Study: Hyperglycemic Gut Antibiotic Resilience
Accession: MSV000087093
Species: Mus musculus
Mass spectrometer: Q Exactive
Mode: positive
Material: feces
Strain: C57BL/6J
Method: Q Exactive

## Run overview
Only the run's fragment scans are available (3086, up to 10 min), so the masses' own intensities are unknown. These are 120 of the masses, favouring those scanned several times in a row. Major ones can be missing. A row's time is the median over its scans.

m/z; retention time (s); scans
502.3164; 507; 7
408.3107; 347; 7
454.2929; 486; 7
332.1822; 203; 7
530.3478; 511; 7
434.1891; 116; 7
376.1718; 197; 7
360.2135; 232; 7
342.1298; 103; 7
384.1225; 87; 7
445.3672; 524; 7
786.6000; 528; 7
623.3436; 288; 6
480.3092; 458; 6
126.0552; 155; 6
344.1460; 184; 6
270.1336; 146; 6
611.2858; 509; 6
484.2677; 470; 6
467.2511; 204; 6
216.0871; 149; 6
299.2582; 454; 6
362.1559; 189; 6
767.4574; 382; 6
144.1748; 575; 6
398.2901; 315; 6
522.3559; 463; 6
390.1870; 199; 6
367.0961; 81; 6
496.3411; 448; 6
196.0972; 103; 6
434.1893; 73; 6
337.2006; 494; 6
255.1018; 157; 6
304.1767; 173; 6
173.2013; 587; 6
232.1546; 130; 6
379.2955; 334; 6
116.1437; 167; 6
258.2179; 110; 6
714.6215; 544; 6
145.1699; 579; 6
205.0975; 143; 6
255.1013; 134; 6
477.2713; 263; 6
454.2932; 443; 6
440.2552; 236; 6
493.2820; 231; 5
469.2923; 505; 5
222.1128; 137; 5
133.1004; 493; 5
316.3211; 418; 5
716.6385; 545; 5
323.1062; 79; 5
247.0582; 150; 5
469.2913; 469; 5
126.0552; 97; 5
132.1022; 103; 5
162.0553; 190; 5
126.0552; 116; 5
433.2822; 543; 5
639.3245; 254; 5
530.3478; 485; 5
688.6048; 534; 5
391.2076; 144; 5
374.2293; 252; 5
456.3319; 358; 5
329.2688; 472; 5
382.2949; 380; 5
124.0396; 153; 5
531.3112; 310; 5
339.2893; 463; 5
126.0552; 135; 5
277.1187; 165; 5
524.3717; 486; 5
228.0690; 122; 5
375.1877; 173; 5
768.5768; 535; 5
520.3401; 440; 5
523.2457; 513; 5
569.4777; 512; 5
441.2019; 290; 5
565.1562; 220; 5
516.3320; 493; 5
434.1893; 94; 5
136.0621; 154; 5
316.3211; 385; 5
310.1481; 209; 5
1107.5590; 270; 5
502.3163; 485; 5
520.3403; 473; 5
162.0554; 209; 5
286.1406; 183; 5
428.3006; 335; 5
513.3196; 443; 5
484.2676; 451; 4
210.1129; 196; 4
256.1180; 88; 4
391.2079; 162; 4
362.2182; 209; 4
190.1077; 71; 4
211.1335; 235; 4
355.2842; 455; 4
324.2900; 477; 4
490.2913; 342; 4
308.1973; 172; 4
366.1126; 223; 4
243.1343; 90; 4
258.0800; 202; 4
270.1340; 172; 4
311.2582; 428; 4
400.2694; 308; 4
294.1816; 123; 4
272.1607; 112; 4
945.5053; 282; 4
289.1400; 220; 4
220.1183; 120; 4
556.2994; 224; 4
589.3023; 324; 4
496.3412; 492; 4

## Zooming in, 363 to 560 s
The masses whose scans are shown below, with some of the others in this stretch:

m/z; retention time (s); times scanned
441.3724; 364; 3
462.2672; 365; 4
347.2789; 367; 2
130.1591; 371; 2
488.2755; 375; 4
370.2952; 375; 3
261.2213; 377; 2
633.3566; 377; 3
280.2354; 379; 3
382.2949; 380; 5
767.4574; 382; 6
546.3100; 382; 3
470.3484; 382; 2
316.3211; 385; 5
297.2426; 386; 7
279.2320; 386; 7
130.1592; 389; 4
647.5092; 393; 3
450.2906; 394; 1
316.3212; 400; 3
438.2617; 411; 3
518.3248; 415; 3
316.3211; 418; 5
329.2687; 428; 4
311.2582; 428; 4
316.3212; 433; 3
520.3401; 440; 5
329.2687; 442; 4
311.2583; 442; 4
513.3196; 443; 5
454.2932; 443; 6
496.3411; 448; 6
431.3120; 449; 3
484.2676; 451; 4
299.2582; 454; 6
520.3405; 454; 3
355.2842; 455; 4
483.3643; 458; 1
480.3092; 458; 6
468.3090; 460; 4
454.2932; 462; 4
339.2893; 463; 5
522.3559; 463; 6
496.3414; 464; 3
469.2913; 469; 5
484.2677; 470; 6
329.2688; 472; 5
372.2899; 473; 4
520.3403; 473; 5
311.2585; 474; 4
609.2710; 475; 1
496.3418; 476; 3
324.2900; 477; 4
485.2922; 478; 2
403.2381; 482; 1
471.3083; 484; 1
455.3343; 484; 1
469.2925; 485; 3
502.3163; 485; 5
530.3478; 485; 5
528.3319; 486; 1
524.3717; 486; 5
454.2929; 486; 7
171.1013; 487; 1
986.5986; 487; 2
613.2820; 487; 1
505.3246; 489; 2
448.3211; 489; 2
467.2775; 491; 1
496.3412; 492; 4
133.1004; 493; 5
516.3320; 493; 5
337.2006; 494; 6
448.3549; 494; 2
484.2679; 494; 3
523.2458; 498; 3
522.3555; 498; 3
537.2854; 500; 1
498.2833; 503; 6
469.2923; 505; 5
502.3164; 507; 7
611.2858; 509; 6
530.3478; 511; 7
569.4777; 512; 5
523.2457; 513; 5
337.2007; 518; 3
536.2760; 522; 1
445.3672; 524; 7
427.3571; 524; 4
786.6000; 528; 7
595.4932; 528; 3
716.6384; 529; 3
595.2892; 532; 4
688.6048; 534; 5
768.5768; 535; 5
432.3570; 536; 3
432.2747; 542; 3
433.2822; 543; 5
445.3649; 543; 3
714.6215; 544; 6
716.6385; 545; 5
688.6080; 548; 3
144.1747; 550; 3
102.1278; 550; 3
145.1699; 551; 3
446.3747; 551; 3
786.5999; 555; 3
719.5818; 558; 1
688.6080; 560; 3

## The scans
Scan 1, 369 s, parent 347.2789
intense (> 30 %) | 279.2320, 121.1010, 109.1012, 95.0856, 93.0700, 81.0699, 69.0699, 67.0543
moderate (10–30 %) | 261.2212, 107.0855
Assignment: C19H39O5+; most likely C19H38O5 as [M+H]+. No structure assigned. Estimated probability 0.96.
Fragment ions:
  67.0543 C5H7+
  69.0699 C5H9+
  81.0699 C6H9+
  93.0700 C7H9+
  95.0856 C7H11+
  107.0855 C8H11+
  109.1012 C8H13+
  121.1010 C9H13+
  261.2212 C18H29O+
  279.2320 C18H31O2+

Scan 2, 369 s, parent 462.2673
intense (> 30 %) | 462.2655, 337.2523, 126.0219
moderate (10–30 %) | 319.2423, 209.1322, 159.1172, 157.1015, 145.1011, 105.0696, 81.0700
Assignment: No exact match. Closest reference: Taurocholic acid, CC(CCC(O)=NCCS(=O)(=O)O)C1CCC2C3C(O)CC4CC(O)CCC4(C)C3CC(O)C12C ([M+H-2H2O]+ 480.2778), shifted by -18.0106 (-H2O). That gives C26H40NO4S+. The link is tentative.
Fragment ions:
  81.0700 C6H9+
  105.0696 C8H9+
  126.0219 C2H8NO3S+
  145.1011 C11H13+
  157.1015 C12H13+
  159.1172 C12H15+
  209.1322 C16H17+
  319.2423 C24H31+
  337.2523 C24H33O+
  462.2655 C26H40NO4S+ precursor

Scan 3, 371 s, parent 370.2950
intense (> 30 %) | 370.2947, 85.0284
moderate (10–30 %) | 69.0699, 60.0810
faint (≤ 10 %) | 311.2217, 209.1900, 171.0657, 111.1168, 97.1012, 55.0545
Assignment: Level 3: CAR 14:1 | C21H39NO4 | [M+H]+.
Fragment ions:
  55.0545 C4H7+
  60.0810 C3H10N+
  69.0699 C5H9+
  85.0284 C4H5O2+
  97.1012 C7H13+
  111.1168 C8H15+
  171.0657 C8H11O4+
  209.1900 C14H25O+
  311.2217 C18H31O4+ (C3H9N lost)
  370.2947 C21H40NO4+ precursor

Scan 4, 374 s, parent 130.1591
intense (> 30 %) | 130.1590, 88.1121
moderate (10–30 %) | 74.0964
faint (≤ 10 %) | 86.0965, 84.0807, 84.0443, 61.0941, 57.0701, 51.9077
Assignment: Ion formula C8H20N+; adduct and structure open. Estimated probability 1.00. Class: Organonitrogen compounds.
Fragment ions:
  57.0701 C4H9+ (C4H11N lost)
  74.0964 C4H12N+ (C4H8 lost)
  86.0965 C5H12N+ (C3H8 lost)
  88.1121 C5H14N+ (C3H6 lost)
  130.1590 C8H20N+ precursor

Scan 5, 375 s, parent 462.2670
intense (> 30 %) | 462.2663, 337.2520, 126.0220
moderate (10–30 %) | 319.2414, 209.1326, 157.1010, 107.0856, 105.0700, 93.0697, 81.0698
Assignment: Level 3: related to the [M+H-2H2O]+ ion of Taurocholic acid, CC(CCC(O)=NCCS(=O)(=O)O)C1CCC2C3C(O)CC4CC(O)CCC4(C)C3CC(O)C12C, with -H2O (-18.0106 Da). Ion formula C26H40NO4S+. Treat the relationship as a lead only.
Fragment ions:
  81.0698 C6H9+
  93.0697 C7H9+
  105.0700 C8H9+
  107.0856 C8H11+
  126.0220 C2H8NO3S+
  157.1010 C12H13+
  209.1326 C16H17+
  319.2414 C24H31+
  337.2520 C24H33O+
  462.2663 C26H40NO4S+ precursor

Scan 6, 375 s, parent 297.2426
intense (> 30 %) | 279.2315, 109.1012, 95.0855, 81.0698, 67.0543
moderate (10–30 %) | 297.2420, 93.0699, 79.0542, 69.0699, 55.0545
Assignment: Ion formula C18H33O3+; adduct and structure open. Estimated probability 1.00.
Fragment ions:
  55.0545 C4H7+
  67.0543 C5H7+
  69.0699 C5H9+
  79.0542 C6H7+
  81.0698 C6H9+
  93.0699 C7H9+
  95.0855 C7H11+
  109.1012 C8H13+
  279.2315 C18H31O2+ (H2O lost)
  297.2420 C18H33O3+ precursor

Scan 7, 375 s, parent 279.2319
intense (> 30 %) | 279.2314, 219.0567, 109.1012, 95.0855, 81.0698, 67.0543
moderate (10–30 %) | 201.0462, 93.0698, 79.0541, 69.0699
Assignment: Ion formula C18H31O2+; adduct and structure open. Estimated probability 1.00.
Fragment ions:
  67.0543 C5H7+
  69.0699 C5H9+
  79.0541 C6H7+
  81.0698 C6H9+
  93.0698 C7H9+
  95.0855 C7H11+
  109.1012 C8H13+
  279.2314 C18H31O2+ precursor

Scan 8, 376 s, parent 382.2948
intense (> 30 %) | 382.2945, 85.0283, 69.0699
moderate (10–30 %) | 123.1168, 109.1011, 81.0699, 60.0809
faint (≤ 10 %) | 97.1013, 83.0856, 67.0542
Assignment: Lipid: CAR 15:2 (C22H39NO4, [M+H]+).
Fragment ions:
  60.0809 C3H10N+
  67.0542 C5H7+
  69.0699 C5H9+
  81.0699 C6H9+
  83.0856 C6H11+
  85.0283 C4H5O2+
  97.1013 C7H13+
  109.1011 C8H13+
  123.1168 C9H15+
  382.2945 C22H40NO4+ precursor

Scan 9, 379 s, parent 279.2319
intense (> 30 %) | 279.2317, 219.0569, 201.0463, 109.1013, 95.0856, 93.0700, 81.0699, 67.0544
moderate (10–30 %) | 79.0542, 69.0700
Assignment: Ion formula C18H31O2+; adduct and structure open. Estimated probability 1.00.
Fragment ions:
  67.0544 C5H7+
  69.0700 C5H9+
  79.0542 C6H7+
  81.0699 C6H9+
  93.0700 C7H9+
  95.0856 C7H11+
  109.1013 C8H13+
  279.2317 C18H31O2+ precursor

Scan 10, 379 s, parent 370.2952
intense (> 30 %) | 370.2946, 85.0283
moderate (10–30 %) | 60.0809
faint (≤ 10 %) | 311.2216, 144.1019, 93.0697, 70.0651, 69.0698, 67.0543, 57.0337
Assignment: [M+H]+ of CAR 14:1, C21H39NO4 (rule-based lipid annotation).
Fragment ions:
  60.0809 C3H10N+
  85.0283 C4H5O2+
  311.2216 C18H31O4+ (C3H9N lost)
  370.2946 C21H40NO4+ precursor

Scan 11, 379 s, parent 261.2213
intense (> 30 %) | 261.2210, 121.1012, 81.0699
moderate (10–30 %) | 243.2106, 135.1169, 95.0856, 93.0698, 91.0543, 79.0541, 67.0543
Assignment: Ion formula C18H29O+; adduct and structure open. Estimated probability 1.00.
Fragment ions:
  67.0543 C5H7+
  79.0541 C6H7+
  81.0699 C6H9+
  91.0543 C7H7+
  93.0698 C7H9+
  95.0856 C7H11+
  121.1012 C9H13+
  135.1169 C10H15+
  243.2106 C18H27+ (H2O lost)
  261.2210 C18H29O+ precursor

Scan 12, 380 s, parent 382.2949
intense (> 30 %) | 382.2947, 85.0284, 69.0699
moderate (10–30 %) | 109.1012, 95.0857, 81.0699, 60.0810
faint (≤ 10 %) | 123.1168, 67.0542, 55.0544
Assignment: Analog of CAR 18:2; mass difference -42.0470, -C3H6. Likely C22H39NO4, observed as [M+H]+. Likely change: C3H6 fewer (shorter chain). The scaffold is a hypothesis.
Fragment ions:
  55.0544 C4H7+
  60.0810 C3H10N+
  67.0542 C5H7+
  69.0699 C5H9+
  81.0699 C6H9+
  85.0284 C4H5O2+
  95.0857 C7H11+
  109.1012 C8H13+
  123.1168 C9H15+
  382.2947 C22H40NO4+ precursor

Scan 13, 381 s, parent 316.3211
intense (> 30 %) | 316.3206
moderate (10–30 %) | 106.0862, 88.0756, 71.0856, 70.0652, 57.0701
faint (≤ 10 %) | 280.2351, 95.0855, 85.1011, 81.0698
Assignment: Ion formula C19H42NO2+; adduct and structure open. Estimated probability 1.00.
Fragment ions:
  57.0701 C4H9+
  71.0856 C5H11+
  81.0698 C6H9+
  85.1011 C6H13+
  95.0855 C7H11+
  316.3206 C19H42NO2+ precursor

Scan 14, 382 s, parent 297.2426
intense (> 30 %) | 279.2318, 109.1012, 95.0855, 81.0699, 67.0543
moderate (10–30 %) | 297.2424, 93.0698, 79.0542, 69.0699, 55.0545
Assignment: Ion formula C18H33O3+; adduct and structure open. Estimated probability 1.00.
Fragment ions:
  55.0545 C4H7+
  67.0543 C5H7+
  69.0699 C5H9+
  79.0542 C6H7+
  81.0699 C6H9+
  93.0698 C7H9+
  95.0855 C7H11+
  109.1012 C8H13+
  279.2318 C18H31O2+ (H2O lost)
  297.2424 C18H33O3+ precursor

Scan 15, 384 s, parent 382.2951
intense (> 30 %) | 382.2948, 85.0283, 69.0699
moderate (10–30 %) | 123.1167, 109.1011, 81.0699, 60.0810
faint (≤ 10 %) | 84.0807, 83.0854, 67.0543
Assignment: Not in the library, but it fragments like CAR 18:2 offset by -42.0470 = -C3H6. Ion C22H40NO4+, neutral C22H39NO4. Reads as C3H6 fewer (shorter chain). The scaffold is a hypothesis.
Fragment ions:
  60.0810 C3H10N+
  67.0543 C5H7+
  69.0699 C5H9+
  81.0699 C6H9+
  83.0854 C6H11+
  85.0283 C4H5O2+
  109.1011 C8H13+
  123.1167 C9H15+
  382.2948 C22H40NO4+ precursor

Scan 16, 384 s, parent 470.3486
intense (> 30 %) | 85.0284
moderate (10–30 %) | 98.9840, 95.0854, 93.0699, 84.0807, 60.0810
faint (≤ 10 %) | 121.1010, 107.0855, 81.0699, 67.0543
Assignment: [M+H]+ of CAR 19:2;O2, C26H47NO6 (rule-based lipid annotation).
Fragment ions:
  60.0810 C3H10N+
  67.0543 C5H7+
  81.0699 C6H9+
  84.0807 C5H10N+
  85.0284 C4H5O2+
  93.0699 C7H9+
  95.0854 C7H11+
  107.0855 C8H11+
  121.1010 C9H13+

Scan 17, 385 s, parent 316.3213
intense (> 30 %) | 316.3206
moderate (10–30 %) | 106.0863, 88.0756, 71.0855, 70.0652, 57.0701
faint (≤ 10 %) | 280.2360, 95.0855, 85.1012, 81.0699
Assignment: Ion formula C19H42NO2+; adduct and structure open. Estimated probability 1.00.
Fragment ions:
  57.0701 C4H9+
  71.0855 C5H11+
  81.0699 C6H9+
  85.1012 C6H13+
  95.0855 C7H11+
  316.3206 C19H42NO2+ precursor

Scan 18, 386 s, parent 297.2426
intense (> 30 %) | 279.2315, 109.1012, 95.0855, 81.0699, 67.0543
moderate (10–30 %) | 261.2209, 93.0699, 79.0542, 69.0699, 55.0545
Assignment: Ion formula C18H33O3+; adduct and structure open. Estimated probability 1.00.
Fragment ions:
  55.0545 C4H7+
  67.0543 C5H7+
  69.0699 C5H9+
  79.0542 C6H7+
  81.0699 C6H9+
  93.0699 C7H9+
  95.0855 C7H11+
  109.1012 C8H13+
  261.2209 C18H29O+ (2 H2O lost)
  279.2315 C18H31O2+ (H2O lost)

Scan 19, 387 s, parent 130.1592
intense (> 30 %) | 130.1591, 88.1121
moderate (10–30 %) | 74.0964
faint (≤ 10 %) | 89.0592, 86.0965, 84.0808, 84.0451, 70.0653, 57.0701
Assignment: Ion formula C8H20N+; adduct and structure open. Estimated probability 1.00.
Fragment ions:
  57.0701 C4H9+ (C4H11N lost)
  74.0964 C4H12N+ (C4H8 lost)
  86.0965 C5H12N+ (C3H8 lost)
  88.1121 C5H14N+ (C3H6 lost)
  130.1591 C8H20N+ precursor

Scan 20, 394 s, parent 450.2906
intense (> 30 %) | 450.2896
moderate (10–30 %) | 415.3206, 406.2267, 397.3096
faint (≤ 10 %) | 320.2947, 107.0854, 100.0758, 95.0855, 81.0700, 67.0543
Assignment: Small ions: 107.0854 C8H11+, 100.0758 C5H10NO+, 95.0855 C7H11+, 81.0700 C6H9+, 67.0543 C5H7+.

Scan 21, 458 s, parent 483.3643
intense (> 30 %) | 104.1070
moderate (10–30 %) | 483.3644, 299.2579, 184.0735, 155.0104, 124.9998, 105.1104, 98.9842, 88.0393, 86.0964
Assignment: Probably LPC O-16:0, C24H52NO6P, as [M+H]+. The selected precursor is its M+1 isotope peak. Estimated probability 0.85.

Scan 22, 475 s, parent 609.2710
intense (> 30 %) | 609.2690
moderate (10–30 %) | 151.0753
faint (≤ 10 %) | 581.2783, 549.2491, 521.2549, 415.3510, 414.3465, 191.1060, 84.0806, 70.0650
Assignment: Losses from the precursor: C2H4O2 to 549.2491. Small ions: 84.0806 C5H10N+, 70.0650 C4H8N+.

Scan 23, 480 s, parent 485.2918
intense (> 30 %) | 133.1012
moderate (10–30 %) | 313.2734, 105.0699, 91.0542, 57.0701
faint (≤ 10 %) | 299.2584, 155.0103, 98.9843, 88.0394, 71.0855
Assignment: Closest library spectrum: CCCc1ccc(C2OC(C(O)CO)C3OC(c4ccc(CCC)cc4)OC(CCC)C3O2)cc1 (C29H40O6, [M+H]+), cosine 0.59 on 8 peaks; too weak to name it. Small ions: 133.1012 C10H13+, 105.0699 C8H9+, 91.0542 C7H7+, 88.0394 C3H6NO2+, 71.0855 C5H11+, 57.0701 C4H9+.

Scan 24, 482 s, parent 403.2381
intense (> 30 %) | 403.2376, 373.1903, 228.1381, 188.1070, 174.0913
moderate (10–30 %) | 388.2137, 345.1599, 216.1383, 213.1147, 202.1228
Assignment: Ranked ion formulas (unconfirmed): C26H31N2O2+, score 0.85. The first would be C26H30N2O2 as [M+H]+. Under C26H31N2O2+: fragment formulas: 373.1903 C24H25N2O2+, 345.1599 C22H21N2O2+, 228.1381 C15H18NO+, 216.1383 C14H18NO+, 202.1228 C13H16NO+, 188.1070 C12H14NO+, 174.0913 C11H12NO+.

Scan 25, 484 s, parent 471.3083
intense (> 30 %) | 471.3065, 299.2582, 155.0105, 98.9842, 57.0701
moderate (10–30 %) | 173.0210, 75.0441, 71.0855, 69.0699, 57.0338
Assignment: A weak lead: LPG O-16:0, C22H47O8P, [M+H]+. Estimated probability 0.65.
Fragment ions:
  57.0338 C3H5O+
  57.0701 C4H9+
  69.0699 C5H9+
  71.0855 C5H11+
  75.0441 C3H7O2+
  98.9842 H4O4P+
  155.0105 C3H8O5P+
  173.0210 C3H10O6P+
  299.2582 C18H35O3+
  471.3065 C22H48O8P+ precursor

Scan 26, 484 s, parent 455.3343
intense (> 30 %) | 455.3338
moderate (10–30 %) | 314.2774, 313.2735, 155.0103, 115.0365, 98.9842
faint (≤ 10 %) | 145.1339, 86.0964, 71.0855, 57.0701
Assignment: Small ions: 145.1339 C7H17N2O+, 86.0964 C5H12N+, 71.0855 C5H11+, 57.0701 C4H9+.

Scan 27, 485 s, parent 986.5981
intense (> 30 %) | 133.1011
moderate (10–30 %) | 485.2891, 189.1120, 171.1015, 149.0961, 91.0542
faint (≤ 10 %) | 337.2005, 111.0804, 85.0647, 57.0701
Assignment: Likely CCCc1ccc(C2OC(C(O)CO)C3OC(c4ccc(CCC)cc4)OC(CCC)C3O2)cc1 (C29H40O6, [2M+NH4]+). Another ion of the same compound would help confirm this. Estimated probability 0.75.
Fragment ions:
  57.0701 C4H9+
  85.0647 C5H9O+
  91.0542 C7H7+ benzyl/tropylium
  111.0804 C7H11O+
  133.1011 C10H13+
  149.0961 C10H13O+
  171.1015 C9H15O3+
  189.1120 C9H17O4+
  337.2005 C19H29O5+
  485.2891 C29H41O6+

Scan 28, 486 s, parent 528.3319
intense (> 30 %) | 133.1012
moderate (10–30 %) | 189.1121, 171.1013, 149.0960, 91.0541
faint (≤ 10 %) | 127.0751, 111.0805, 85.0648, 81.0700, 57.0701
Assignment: Ion formula probably C31H46NO6+. Estimated probability 0.58.
Fragment ions:
  57.0701 C4H9+
  81.0700 C6H9+
  85.0648 C5H9O+
  91.0541 C7H7+
  111.0805 C7H11O+
  127.0751 C7H11O2+
  133.1012 C10H13+
  149.0960 C10H13O+
  171.1013 C9H15O3+
  189.1121 C9H17O4+

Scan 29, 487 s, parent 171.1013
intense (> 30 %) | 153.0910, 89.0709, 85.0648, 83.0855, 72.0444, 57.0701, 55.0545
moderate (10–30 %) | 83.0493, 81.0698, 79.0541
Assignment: Ion formula probably C9H15O3+. Estimated probability 0.81.
Fragment ions:
  55.0545 C4H7+
  57.0701 C4H9+
  79.0541 C6H7+ (C3H8O3 lost)
  81.0698 C6H9+ (C3H6O3 lost)
  83.0493 C5H7O+ (C4H8O2 lost)
  83.0855 C6H11+ (C3H4O3 lost)
  85.0648 C5H9O+ (C4H6O2 lost)
  153.0910 C9H13O2+ (H2O lost)

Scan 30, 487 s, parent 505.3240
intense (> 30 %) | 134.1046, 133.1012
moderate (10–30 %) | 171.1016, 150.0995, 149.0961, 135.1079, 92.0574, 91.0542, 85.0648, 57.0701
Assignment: Small ions: 171.1016 C9H15O3+, 149.0961 C10H13O+, 133.1012 C10H13+, 91.0542 C7H7+, 85.0648 C5H9O+, 57.0701 C4H9+.

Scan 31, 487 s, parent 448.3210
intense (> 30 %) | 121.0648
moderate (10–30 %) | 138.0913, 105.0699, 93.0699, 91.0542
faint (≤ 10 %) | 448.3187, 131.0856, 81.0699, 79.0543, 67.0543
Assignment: C28H43NNaO2+; most likely C28H43NO2 as [M+Na]+. No structure assigned. Estimated probability 0.77.
Fragment ions:
  67.0543 C5H7+
  79.0543 C6H7+
  81.0699 C6H9+
  91.0542 C7H7+
  93.0699 C7H9+
  105.0699 C8H9+
  121.0648 C8H9O+
  131.0856 C10H11+
  138.0913 C8H12NO+
  448.3187 C28H43NNaO2+ precursor

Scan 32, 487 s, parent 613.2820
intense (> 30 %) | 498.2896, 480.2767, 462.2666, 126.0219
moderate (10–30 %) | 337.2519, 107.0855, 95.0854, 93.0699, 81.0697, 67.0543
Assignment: Ion formula C26H49N2O10S2+; adduct and structure open. Estimated probability 0.97.
Fragment ions:
  67.0543 C5H7+
  81.0697 C6H9+
  93.0699 C7H9+
  95.0854 C7H11+
  107.0855 C8H11+
  126.0219 C2H8NO3S+

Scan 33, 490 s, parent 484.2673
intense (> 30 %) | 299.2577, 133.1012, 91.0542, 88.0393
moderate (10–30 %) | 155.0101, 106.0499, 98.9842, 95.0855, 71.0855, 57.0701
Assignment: A weak lead: LPS 15:0, C21H42NO9P, [M+H]+. Estimated probability 0.58.
Fragment ions:
  57.0701 C4H9+
  71.0855 C5H11+
  88.0393 C3H6NO2+
  91.0542 C7H7+
  95.0855 C7H11+
  98.9842 H4O4P+
  106.0499 C3H8NO3+
  133.1012 C10H13+
  155.0101 C3H8O5P+
  299.2577 C18H35O3+

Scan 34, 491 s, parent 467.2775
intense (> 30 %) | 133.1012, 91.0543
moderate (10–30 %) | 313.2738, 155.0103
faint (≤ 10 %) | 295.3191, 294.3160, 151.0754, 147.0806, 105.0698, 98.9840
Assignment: Appears at about the same time as scan 27, and together they fit one molecule, C29H40O6, as [2M+NH4]+ there and [M+H-H2O]+ here. From this scan alone: Ion formula probably C22H44O8P+. Estimated probability 0.82.
Fragment ions:
  91.0543 C7H7+
  98.9840 H4O4P+
  105.0698 C8H9+
  133.1012 C10H13+
  147.0806 C10H11O+
  151.0754 C9H11O2+
  155.0103 C3H8O5P+
  313.2738 C19H37O3+

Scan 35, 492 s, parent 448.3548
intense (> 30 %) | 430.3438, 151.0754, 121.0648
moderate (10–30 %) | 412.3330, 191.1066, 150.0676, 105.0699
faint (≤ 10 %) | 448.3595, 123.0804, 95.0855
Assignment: Ranked ion formulas (unconfirmed): C26H46N3O3+, score 0.61. The first would be C26H45N3O3 as [M+H]+. Under C26H46N3O3+: assigned ions: 430.3438 C26H44N3O2+, 412.3330 C26H42N3O+, 191.1066 C12H15O2+, 151.0754 C9H11O2+, 123.0804 C8H11O+, 121.0648 C8H9O+, 105.0699 C8H9+, 95.0855 C7H11+. Losses from the precursor: H2O to 430.3438, 2 H2O to 412.3330.

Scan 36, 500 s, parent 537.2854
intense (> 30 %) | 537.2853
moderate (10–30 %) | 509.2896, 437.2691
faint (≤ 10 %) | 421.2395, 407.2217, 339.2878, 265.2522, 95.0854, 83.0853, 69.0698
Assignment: Ion formula probably C33H37N4O3+. Estimated probability 0.52.
Fragment ions:
  69.0698 C5H9+
  83.0853 C6H11+
  95.0854 C7H11+
  407.2217 C27H27N4+
  421.2395 C28H29N4+
  437.2691 C29H33N4+
  509.2896 C32H37N4O2+ (CO lost)
  537.2853 C33H37N4O3+ precursor

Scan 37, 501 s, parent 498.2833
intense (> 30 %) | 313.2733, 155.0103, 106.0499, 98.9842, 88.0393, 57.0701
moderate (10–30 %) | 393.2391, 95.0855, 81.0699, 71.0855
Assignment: A weak lead: LPS 16:0, C22H44NO9P, [M+H]+. Estimated probability 0.61.
Fragment ions:
  57.0701 C4H9+
  71.0855 C5H11+
  81.0699 C6H9+
  88.0393 C3H6NO2+
  95.0855 C7H11+
  98.9842 H4O4P+
  106.0499 C3H8NO3+
  155.0103 C3H8O5P+
  313.2733 C19H37O3+
  393.2391 C19H38O6P+

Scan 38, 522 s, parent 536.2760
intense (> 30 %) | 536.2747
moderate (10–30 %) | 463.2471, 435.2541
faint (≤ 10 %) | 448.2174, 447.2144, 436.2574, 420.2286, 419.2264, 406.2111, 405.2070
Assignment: Unassigned.

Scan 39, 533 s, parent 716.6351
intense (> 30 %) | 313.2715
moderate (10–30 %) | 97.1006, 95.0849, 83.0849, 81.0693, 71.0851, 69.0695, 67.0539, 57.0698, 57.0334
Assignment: Small ions: 97.1006 C7H13+, 95.0849 C7H11+, 83.0849 C6H11+, 81.0693 C6H9+, 71.0851 C5H11+, 69.0695 C5H9+, 67.0539 C5H7+, 57.0698 C4H9+, 57.0334 C3H5O+.

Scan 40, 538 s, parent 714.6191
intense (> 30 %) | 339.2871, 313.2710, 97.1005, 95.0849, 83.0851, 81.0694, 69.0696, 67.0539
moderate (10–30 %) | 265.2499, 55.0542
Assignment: Small ions: 97.1005 C7H13+, 95.0849 C7H11+, 83.0851 C6H11+, 81.0694 C6H9+, 69.0696 C5H9+, 67.0539 C5H7+, 55.0542 C4H7+.

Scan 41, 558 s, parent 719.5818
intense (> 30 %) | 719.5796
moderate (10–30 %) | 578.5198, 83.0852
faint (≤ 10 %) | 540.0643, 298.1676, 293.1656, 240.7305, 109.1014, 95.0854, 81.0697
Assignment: Ion formula probably C42H80NaO7+. Another ion of the same compound would help confirm this.

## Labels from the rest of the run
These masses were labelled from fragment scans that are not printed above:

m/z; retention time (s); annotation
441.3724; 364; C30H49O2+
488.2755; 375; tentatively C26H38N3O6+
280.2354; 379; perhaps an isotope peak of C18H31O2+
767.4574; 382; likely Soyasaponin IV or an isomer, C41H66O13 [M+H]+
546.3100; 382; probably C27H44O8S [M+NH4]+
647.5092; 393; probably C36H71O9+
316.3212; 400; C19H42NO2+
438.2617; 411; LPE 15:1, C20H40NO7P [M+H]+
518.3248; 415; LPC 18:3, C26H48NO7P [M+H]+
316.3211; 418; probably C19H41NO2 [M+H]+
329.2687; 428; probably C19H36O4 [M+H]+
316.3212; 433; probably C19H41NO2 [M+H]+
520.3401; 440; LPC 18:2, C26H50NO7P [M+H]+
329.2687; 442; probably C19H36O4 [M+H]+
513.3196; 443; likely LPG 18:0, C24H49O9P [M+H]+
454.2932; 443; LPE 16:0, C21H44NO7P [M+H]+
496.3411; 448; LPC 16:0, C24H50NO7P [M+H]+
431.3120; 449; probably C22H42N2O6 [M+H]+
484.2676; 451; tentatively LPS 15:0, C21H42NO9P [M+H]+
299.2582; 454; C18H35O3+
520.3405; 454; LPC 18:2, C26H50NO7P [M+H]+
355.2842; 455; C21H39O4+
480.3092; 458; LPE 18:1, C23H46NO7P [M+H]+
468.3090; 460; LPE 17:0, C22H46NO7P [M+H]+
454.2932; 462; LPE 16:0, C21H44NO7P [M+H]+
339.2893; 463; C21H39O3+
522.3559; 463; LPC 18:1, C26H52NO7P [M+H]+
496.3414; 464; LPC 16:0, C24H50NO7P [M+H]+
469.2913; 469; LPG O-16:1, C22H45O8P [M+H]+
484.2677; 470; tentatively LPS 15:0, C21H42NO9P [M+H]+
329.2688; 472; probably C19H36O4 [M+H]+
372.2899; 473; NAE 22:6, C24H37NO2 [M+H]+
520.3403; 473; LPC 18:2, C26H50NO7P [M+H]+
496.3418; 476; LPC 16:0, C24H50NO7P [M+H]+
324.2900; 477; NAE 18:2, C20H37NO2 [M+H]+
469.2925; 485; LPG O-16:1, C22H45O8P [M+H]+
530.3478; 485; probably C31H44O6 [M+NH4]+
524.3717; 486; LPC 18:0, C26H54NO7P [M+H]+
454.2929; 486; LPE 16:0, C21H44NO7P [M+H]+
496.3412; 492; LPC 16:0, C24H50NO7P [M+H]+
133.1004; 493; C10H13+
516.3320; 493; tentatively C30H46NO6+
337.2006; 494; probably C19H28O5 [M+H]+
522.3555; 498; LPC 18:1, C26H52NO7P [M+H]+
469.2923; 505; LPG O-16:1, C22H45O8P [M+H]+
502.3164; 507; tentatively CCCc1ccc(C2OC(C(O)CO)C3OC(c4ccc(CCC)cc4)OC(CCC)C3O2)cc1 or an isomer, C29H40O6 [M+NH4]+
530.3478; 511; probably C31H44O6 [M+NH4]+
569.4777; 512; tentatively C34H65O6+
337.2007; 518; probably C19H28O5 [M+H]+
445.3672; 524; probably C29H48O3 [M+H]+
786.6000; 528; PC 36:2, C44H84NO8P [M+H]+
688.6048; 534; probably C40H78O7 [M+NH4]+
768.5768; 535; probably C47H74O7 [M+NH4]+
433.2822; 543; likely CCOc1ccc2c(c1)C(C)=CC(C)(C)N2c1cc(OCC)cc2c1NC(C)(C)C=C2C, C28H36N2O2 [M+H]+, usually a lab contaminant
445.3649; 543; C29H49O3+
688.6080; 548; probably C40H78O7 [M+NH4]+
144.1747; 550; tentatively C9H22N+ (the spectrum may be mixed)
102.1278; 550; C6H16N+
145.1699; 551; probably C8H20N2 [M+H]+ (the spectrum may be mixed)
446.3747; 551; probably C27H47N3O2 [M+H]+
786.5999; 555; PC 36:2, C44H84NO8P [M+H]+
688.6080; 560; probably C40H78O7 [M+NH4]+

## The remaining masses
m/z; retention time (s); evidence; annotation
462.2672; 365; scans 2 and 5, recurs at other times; C26H40NO4S+ (perhaps background, or a peak's tail)
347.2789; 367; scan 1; probably C19H38O5 [M+H]+
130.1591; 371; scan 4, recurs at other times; C8H20N+ (perhaps background, or a peak's tail)
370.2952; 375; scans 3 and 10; CAR 14:1, C21H39NO4 [M+H]+
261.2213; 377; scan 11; C18H29O+
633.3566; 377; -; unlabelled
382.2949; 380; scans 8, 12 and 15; CAR 15:2, C22H39NO4 [M+H]+
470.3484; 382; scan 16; CAR 19:2;O2, C26H47NO6 [M+H]+
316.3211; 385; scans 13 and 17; C19H42NO2+
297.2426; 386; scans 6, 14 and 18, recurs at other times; C18H33O3+ (perhaps background, or a peak's tail)
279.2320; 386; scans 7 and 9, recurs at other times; C18H31O2+ (perhaps background, or a peak's tail)
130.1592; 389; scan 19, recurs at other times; C8H20N+ (perhaps background, or a peak's tail)
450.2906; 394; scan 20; unlabelled
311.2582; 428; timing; probably [M+H-H2O]+ of the molecule that gives 329.2687 (C19H36O4)
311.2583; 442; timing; probably [M+H-H2O]+ of the molecule that gives 329.2687 (C19H36O4)
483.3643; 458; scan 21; perhaps an isotope peak of C24H53NO6P+
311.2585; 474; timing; probably [M+H-H2O]+ of the molecule that gives 329.2688 (C19H36O4)
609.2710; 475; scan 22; unlabelled
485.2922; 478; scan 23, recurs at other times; unlabelled (perhaps background, or a peak's tail)
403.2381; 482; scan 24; unlabelled
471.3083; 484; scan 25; tentatively LPG O-16:0, C22H47O8P [M+H]+
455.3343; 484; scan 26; unlabelled
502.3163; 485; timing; probably [M+NH4]+ of the molecule that gives 986.5986 (C29H40O6)
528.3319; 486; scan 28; tentatively C31H46NO6+
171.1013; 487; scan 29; tentatively C9H15O3+
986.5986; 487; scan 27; likely CCCc1ccc(C2OC(C(O)CO)C3OC(c4ccc(CCC)cc4)OC(CCC)C3O2)cc1, C29H40O6 [2M+NH4]+
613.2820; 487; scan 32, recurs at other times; C26H49N2O10S2+ (perhaps background, or a peak's tail)
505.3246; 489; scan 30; unlabelled
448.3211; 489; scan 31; probably C28H43NO2 [M+Na]+
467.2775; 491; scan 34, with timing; tentatively C22H44O8P+, though it may just be [M+H-H2O]+ of the molecule that gives 986.5986 (C29H40O6)
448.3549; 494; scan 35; unlabelled
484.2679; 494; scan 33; tentatively LPS 15:0, C21H42NO9P [M+H]+
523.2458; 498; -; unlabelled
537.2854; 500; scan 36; tentatively C33H37N4O3+
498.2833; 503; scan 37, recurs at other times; tentatively LPS 16:0, C22H44NO9P [M+H]+ (perhaps background, or a peak's tail)
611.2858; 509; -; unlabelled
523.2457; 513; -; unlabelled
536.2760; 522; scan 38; unlabelled
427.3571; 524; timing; probably [M+H-H2O]+ of the molecule that gives 445.3672 (C29H48O3)
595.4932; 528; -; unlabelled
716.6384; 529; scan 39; unlabelled
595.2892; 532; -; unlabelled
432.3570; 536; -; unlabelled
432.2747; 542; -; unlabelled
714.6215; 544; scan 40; unlabelled
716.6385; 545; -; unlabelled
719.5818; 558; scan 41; tentatively C42H80NaO7+

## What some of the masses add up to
- At 428 s, 2 masses probably come from one molecule, C19H36O4: 329.2687 [M+H]+ and 311.2582 [M+H-H2O]+.
- At 442 s, 2 masses probably come from one molecule, C19H36O4: 329.2687 [M+H]+ and 311.2583 [M+H-H2O]+.
- At 472 s, 2 masses probably come from one molecule, C19H36O4: 329.2688 [M+H]+ and 311.2585 [M+H-H2O]+.
- At 487 s, 2 masses probably come from one molecule, likely CCCc1ccc(C2OC(C(O)CO)C3OC(c4ccc(CCC)cc4)OC(CCC)C3O2)cc1 (C29H40O6): 986.5986 [2M+NH4]+ and 502.3163 [M+NH4]+.
- At 524 s, 2 masses probably come from one molecule, C29H48O3: 445.3672 [M+H]+ and 427.3571 [M+H-H2O]+.